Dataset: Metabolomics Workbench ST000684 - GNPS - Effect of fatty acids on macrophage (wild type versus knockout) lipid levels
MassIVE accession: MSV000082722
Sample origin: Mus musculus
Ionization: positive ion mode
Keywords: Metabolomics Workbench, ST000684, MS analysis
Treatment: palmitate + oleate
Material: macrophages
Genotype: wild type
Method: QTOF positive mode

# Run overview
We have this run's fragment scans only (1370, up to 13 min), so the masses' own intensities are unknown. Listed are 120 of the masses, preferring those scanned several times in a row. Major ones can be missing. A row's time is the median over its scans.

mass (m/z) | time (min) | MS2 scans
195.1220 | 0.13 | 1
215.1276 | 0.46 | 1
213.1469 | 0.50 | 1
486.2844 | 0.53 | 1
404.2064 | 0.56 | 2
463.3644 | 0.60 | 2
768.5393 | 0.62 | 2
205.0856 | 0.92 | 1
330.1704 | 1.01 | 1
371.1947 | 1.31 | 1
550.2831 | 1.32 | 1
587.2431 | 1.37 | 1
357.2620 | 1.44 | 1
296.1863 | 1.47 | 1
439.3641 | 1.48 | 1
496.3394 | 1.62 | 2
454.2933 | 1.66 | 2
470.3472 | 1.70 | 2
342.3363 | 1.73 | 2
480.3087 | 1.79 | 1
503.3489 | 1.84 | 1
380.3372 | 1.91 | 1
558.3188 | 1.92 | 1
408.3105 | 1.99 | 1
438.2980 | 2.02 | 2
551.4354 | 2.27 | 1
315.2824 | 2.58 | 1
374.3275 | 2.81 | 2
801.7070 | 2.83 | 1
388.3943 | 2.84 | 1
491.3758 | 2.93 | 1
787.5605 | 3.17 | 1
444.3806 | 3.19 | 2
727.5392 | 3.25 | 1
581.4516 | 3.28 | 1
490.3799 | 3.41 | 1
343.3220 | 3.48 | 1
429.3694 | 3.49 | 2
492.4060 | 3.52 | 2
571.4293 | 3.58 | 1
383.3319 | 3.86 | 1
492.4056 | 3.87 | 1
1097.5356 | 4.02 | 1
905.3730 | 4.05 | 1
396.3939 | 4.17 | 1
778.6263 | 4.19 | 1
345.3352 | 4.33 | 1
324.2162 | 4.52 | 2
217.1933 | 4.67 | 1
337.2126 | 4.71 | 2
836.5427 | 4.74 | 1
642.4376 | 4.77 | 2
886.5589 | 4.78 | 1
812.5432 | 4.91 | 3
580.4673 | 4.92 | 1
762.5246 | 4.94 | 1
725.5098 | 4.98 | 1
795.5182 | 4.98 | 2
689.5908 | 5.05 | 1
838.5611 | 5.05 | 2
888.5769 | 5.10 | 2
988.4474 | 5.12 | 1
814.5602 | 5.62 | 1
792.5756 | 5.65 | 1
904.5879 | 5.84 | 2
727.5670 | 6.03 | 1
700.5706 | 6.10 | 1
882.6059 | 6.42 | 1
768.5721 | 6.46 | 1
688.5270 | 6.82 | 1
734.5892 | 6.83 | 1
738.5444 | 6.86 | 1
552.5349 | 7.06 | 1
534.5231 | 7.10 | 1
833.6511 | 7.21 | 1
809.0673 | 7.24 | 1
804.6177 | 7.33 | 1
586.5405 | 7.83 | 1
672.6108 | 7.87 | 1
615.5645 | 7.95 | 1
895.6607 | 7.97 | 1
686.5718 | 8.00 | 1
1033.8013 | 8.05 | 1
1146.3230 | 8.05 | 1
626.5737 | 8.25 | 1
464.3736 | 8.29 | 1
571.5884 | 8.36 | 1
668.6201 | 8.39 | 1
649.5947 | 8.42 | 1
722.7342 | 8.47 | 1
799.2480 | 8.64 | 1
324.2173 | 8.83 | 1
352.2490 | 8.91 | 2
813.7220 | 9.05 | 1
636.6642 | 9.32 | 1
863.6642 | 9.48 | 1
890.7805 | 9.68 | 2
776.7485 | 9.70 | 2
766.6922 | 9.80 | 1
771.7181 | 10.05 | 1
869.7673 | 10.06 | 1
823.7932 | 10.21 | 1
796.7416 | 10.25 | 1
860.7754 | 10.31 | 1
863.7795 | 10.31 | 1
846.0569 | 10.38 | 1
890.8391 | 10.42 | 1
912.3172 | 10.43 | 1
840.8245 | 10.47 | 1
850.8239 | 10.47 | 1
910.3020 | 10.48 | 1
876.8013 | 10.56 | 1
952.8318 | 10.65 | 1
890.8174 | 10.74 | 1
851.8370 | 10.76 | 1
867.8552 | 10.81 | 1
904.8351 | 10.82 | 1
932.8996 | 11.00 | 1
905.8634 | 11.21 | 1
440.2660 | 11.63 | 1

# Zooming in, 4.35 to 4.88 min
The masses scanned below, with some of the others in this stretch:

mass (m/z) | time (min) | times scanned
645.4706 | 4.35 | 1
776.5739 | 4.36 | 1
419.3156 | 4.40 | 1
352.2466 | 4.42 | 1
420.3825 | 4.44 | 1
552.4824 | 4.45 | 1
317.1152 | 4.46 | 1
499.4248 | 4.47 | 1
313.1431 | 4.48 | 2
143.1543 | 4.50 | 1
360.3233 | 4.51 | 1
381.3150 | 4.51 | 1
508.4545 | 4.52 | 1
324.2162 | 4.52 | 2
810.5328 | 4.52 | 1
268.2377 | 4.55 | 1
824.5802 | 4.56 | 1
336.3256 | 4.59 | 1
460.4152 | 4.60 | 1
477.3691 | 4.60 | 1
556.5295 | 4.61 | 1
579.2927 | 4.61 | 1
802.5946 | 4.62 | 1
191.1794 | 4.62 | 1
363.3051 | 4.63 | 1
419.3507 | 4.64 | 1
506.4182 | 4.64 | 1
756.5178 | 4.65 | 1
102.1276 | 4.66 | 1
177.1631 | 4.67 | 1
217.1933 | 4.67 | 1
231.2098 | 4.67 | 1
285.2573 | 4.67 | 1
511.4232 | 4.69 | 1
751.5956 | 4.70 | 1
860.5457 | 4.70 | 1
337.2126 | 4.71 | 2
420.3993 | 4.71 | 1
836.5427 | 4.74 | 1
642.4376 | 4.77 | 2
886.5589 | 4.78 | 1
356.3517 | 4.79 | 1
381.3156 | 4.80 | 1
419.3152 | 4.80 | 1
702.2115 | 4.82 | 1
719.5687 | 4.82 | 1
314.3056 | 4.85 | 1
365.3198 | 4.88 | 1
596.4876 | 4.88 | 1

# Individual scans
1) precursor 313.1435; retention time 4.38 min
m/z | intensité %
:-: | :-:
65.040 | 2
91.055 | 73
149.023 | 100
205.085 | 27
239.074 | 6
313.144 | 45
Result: Ion formula C19H21O4+; adduct and structure open. Estimated probability 1.00. Likely class: Benzene and substituted derivatives.
Fragment ions:
313.144 precursor
205.085 C12H13O3+
149.023 C8H5O3+
91.055 C7H7+

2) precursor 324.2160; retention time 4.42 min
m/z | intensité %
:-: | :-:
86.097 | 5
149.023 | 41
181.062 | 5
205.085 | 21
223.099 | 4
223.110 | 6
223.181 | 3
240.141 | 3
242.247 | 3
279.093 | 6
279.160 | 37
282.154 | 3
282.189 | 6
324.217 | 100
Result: Tentative composition C18H30NO4+. This scan alone may not settle the call. Estimated probability 0.88.
Fragment ions:
324.217 precursor
279.160 C16H23O4+ (loss of C2H7N)
149.023 C8H5O3+
86.097 C5H12N+
Chance of each structure for C18H26O4 [M+NH4]+:
Dipentyl phthalate, CCCCCOC(=O)c1ccccc1C(=O)OCCCCC: 0.07
1-O-butyl 4-O-hexyl benzene-1,4-dicarboxylate, CCCCCCOC(=O)c1ccc(C(=O)OCCCC)cc1: 0.04
other: 0.89

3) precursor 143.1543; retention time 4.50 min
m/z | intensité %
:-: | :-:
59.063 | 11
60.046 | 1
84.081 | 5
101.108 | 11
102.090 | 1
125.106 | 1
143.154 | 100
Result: Ion C8H19N2+, likely [M+H]+ of C8H18N2; structure open. Estimated probability 0.87.
Fragment ions:
143.154 precursor
101.108 C5H13N2+ (loss of C3H6)
84.081 C5H10N+ (loss of C3H9N)
Chance of each structure for C8H18N2 [M+H]+:
N,N'-di(propan-2-yl)ethene-1,2-diamine, CC(C)NC=CNC(C)C: 0.06
N,N'-di(propan-2-yl)ethanimidamide, CC(=NC(C)C)NC(C)C: 0.06
other: 0.88

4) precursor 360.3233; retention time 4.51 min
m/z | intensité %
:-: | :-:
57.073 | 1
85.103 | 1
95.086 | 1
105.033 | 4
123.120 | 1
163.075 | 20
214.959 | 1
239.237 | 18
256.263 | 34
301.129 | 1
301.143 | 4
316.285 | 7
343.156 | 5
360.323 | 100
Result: [M+Na]+ of FA 22:1 amide, C22H43NO. This ion alone may not settle the call. Estimated probability 0.93.
Fragment ions:
360.323 precursor
256.263 C16H34NO+
239.237 C16H31O+

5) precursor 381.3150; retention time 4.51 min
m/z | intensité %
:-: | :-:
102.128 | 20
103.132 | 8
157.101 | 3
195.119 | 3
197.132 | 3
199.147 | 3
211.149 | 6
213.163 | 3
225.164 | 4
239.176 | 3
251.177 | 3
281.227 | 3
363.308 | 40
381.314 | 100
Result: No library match. No confident formula. By mass alone: 157.101 C12H13+, 102.128 C6H16N+.

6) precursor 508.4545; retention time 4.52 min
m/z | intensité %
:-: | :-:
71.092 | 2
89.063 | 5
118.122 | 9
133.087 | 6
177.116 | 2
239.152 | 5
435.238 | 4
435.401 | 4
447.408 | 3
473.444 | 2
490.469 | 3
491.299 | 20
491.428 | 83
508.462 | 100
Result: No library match. No confident formula. Mass differences fit NH3 to 491.428. By mass alone: 133.087 C6H13O3+, 118.122 C6H16NO+.

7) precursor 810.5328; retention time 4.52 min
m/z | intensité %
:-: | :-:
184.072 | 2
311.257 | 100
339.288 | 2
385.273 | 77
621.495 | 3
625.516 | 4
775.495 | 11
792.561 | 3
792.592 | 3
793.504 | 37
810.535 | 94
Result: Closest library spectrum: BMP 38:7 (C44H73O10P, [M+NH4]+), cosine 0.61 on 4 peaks; too weak to name it. No confident formula. Mass differences fit NH3 to 793.504, H2O + NH3 to 775.495.

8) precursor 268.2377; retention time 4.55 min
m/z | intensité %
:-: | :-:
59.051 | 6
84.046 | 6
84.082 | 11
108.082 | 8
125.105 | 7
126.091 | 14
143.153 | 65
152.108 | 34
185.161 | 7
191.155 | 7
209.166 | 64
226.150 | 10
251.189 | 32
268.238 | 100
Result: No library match. No confident formula. By mass alone: 143.153 C8H19N2+.

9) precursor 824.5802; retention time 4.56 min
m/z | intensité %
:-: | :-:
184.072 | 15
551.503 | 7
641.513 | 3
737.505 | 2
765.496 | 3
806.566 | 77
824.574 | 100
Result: Tentative composition C46H83NO9P+. Estimated probability 0.59.
Fragment ions:
824.574 precursor
806.566 C46H81NO8P+ (loss of H2O)
551.503 C35H67O4+
184.072 C5H15NO4P+

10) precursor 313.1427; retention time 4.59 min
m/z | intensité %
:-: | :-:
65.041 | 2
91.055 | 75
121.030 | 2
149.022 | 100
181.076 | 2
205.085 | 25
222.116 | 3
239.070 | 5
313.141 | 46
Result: Tentative composition C19H21O4+. The call may need more than this one scan. Estimated probability 0.73.
Fragment ions:
313.141 precursor
239.070 C15H11O3+ (loss of C4H10O)
205.085 C12H13O3+
91.055 C7H7+

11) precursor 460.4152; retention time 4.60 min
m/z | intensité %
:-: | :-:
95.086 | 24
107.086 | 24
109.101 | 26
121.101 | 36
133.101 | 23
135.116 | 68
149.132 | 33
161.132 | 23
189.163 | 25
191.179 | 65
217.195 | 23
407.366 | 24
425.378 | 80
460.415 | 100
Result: Ion C30H54NO2+, likely [M+NH4]+ of C30H50O2; structure open. Estimated probability 0.97. Likely class: Prenol lipids.
Fragment ions:
460.415 precursor
425.378 C30H49O+ (loss of H2O + NH3)
407.366 C30H47+ (loss of 2 H2O + NH3)
217.195 C16H25+
191.179 C14H23+
189.163 C14H21+
161.132 C12H17+
149.132 C11H17+
135.116 C10H15+
133.101 C10H13+
121.101 C9H13+
109.101 C8H13+
107.086 C8H11+
95.086 C7H11+
Chance of each structure for C30H50O2 [M+NH4]+:
diepoxysqualene, CC(=CCCC=C(C)CCC=C(C)CCC1OC1(C)C)CCC=C(C)CCC1OC1(C)C: 0.21
CC(=CCCC=C(C)CCC1OC1(C)C)CCC=C(C)CCC=C(C)CCC1OC1(C)C: 0.04
Lup-20(29)-ene-2alpha,3beta-diol, C=C(C)C1CCC2(C)CCC3(C)C(CCC4C5(C)CC(O)C(O)C(C)(C)C5CCC43C)C12: 0.03
other: 0.72

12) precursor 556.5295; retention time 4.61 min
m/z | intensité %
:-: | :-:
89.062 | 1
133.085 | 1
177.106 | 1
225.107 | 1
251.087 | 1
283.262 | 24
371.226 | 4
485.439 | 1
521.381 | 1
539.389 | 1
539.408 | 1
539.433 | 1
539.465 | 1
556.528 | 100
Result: Tentative composition C34H70NO4+. This scan alone may not settle the call. Estimated probability 0.69.
Fragment ions:
556.528 precursor
283.262 C18H35O2+

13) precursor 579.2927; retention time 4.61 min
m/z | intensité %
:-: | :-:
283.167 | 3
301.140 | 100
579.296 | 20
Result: Ion formula C32H44NaO8+; adduct and structure open. Estimated probability 0.93.
Fragment ions:
579.296 precursor
301.140 C16H22NaO4+

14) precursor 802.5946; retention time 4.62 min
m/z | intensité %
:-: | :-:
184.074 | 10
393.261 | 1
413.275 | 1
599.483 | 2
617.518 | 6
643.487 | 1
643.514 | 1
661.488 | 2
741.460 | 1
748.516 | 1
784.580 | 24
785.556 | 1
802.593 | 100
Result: Tentative composition C44H85NO9P+. Estimated probability 0.63.
Fragment ions:
802.593 precursor
784.580 C44H83NO8P+ (loss of H2O)
599.483 C35H68O5P+
393.261 C23H37O5+
184.074 C5H15NO4P+

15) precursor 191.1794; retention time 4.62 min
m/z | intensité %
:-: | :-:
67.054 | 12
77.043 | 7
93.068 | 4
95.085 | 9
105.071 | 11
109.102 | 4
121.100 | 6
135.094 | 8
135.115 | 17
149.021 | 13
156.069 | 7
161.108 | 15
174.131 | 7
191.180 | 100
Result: Ion formula C14H23+; adduct and structure open.

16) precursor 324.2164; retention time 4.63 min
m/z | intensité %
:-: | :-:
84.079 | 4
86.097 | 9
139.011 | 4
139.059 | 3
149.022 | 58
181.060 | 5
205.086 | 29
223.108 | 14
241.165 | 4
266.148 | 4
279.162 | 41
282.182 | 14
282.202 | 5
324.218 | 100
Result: Tentative composition C18H30NO4+. This scan alone may not settle the call.

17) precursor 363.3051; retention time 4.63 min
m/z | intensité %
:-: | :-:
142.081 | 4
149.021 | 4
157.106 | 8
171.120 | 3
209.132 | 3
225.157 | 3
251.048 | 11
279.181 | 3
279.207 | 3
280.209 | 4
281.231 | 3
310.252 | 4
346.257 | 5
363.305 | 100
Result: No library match. No confident formula.

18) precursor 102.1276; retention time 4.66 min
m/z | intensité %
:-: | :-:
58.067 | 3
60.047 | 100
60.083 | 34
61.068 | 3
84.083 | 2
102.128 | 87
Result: Tentative composition C6H16N+.

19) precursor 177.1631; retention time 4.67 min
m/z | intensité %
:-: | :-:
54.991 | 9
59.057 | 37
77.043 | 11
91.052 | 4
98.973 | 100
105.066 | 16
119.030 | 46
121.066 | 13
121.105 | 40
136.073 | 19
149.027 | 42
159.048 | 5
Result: Tentative composition C13H21+. This scan alone may not settle the call. Some main peaks are unassigned, so the spectrum may be mixed.

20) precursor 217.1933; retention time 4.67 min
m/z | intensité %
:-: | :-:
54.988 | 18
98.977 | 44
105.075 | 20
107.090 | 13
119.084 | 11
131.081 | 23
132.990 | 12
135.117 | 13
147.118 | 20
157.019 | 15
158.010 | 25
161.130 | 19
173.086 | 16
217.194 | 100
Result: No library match. No confident formula. Mass differences fit C4H8 to 161.130.

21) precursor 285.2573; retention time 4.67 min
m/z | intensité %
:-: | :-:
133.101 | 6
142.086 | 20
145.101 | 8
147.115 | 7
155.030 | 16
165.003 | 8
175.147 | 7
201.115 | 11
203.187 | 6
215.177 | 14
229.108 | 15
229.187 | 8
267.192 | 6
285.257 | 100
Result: Tentative composition C21H33+. This scan alone may not settle the call.

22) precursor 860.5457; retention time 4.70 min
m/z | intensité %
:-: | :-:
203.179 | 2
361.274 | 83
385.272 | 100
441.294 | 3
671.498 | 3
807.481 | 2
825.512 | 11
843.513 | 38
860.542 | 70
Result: Tentative composition C48H79NO10P+.
Fragment ions:
860.542 precursor
843.513 C48H76O10P+ (loss of NH3)
361.274 C23H37O3+

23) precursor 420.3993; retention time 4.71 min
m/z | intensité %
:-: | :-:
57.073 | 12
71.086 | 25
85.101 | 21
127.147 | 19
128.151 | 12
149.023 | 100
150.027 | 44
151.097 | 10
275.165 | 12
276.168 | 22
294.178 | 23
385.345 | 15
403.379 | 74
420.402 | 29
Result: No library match. No confident formula. By mass alone: 127.147 C9H19+, 85.101 C6H13+, 71.086 C5H11+.

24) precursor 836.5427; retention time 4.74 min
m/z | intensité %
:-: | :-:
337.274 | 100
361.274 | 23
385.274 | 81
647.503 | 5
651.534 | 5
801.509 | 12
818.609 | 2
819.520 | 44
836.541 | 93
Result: Ion C46H79NO10P+, likely [M+NH4]+ of C46H75O10P; structure open. Estimated probability 0.99.
Fragment ions:
836.541 precursor
819.520 C46H76O10P+ (loss of NH3)
801.509 C46H74O9P+ (loss of H2O + NH3)
385.274 C25H37O3+
361.274 C23H37O3+
337.274 C21H37O3+

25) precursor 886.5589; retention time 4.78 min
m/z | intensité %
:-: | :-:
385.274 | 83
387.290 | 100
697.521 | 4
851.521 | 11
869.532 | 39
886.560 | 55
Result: Ion C50H81NO10P+, likely [M+NH4]+ of C50H77O10P; structure open. Estimated probability 0.98.
Fragment ions:
886.560 precursor
869.532 C50H78O10P+ (loss of NH3)
851.521 C50H76O9P+ (loss of H2O + NH3)
387.290 C25H39O3+
385.274 C25H37O3+

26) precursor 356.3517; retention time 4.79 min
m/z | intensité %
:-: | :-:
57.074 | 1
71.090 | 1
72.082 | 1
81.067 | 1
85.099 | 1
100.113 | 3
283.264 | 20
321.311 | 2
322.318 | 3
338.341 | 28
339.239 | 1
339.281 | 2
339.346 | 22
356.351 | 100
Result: Ion formula C22H46NO2+; adduct and structure open. Estimated probability 0.99.
Fragment ions:
356.351 precursor
338.341 C22H44NO+ (loss of H2O)
283.264 C18H35O2+ (loss of C4H11N)
100.113 C6H14N+
72.082 C4H10N+
Chance of each structure for C22H45NO2 [M+H]+:
2-(diethylamino)ethyl hexadecanoate, CCCCCCCCCCCCCCCC(=O)OCCN(CC)CC: 0.10
other: 0.90

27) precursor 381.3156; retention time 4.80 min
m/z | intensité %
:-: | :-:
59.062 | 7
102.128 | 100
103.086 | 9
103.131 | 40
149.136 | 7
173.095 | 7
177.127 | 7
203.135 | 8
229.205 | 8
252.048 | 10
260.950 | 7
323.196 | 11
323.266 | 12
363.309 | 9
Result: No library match. No confident formula. By mass alone: 103.086 C4H11N2O+, 102.128 C6H16N+.

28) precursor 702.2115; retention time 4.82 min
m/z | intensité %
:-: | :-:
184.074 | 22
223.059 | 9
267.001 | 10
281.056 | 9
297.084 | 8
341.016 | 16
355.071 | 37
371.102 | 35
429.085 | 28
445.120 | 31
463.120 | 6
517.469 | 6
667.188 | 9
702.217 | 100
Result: Reads as siloxane background ion. Estimated probability 0.95.

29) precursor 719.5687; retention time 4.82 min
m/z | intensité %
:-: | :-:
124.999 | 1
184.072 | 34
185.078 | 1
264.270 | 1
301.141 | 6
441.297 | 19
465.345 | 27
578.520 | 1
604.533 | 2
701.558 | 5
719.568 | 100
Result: Ion C39H80N2O7P+, likely [M+H]+ of C39H79N2O7P; structure open. This scan alone may not settle the call. Estimated probability 0.85.
Fragment ions:
719.568 precursor
701.558 C39H78N2O6P+ (loss of H2O)
604.533 C38H70NO4+
465.345 C23H50N2O5P+
441.297 C21H46O7P+
184.072 C5H15NO4P+

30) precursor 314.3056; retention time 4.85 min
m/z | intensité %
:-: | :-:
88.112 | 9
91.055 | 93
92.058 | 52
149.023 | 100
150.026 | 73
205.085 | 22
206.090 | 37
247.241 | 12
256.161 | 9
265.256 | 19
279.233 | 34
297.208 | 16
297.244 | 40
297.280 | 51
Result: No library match. No confident formula. Mass differences fit NH3 to 297.280. By mass alone: 91.055 C7H7+, 88.112 C5H14N+. Often a marker: 91.055 (benzyl or tropylium); isomers are possible.

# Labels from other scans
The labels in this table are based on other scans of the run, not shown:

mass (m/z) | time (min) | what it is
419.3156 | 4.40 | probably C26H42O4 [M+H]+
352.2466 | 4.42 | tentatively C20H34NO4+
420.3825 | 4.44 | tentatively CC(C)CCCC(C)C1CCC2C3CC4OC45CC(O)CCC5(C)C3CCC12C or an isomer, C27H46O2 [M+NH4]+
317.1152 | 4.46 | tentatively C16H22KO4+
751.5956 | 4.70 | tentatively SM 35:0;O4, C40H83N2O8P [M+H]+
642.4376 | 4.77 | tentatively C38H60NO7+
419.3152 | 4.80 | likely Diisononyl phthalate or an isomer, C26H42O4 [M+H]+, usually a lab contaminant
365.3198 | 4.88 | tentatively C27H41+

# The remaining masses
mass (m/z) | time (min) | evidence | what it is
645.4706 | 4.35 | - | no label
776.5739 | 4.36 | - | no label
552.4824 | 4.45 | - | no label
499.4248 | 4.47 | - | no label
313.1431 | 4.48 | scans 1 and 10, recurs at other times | C19H21O4+ (perhaps background, or a peak's tail)
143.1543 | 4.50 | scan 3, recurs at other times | probably C8H18N2 [M+H]+ (perhaps background, or a peak's tail)
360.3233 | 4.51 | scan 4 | likely FA 22:1 amide, C22H43NO [M+Na]+, usually a lab contaminant
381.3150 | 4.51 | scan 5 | no label
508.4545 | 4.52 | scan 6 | no label
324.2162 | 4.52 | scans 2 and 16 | tentatively C18H30NO4+
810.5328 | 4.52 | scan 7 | no label
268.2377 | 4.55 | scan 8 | no label
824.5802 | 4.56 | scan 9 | tentatively C46H83NO9P+
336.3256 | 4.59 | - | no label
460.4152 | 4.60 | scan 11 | probably C30H50O2 [M+NH4]+
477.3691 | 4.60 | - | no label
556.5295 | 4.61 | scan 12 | tentatively C34H70NO4+
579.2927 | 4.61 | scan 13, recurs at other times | C32H44NaO8+ (perhaps background, or a peak's tail)
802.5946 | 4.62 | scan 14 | tentatively C44H85NO9P+
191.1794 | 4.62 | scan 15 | probably C14H23+
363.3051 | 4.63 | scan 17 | no label
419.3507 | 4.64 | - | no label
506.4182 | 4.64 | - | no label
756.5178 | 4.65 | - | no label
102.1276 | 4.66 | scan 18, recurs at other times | tentatively C6H16N+ (perhaps background, or a peak's tail)
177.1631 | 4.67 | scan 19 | tentatively C13H21+ (the spectrum may be mixed)
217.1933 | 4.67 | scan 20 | no label
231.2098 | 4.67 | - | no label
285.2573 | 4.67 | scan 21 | tentatively C21H33+
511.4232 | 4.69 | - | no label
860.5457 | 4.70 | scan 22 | tentatively C48H79NO10P+
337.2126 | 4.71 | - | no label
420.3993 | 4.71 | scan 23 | no label
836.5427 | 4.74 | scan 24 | probably C46H75O10P [M+NH4]+
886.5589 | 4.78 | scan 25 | probably C50H77O10P [M+NH4]+
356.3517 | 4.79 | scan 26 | C22H46NO2+
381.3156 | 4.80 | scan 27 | no label
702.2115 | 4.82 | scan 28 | probably a siloxane background ion
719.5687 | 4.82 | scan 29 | probably C39H79N2O7P [M+H]+
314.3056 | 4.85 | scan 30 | no label
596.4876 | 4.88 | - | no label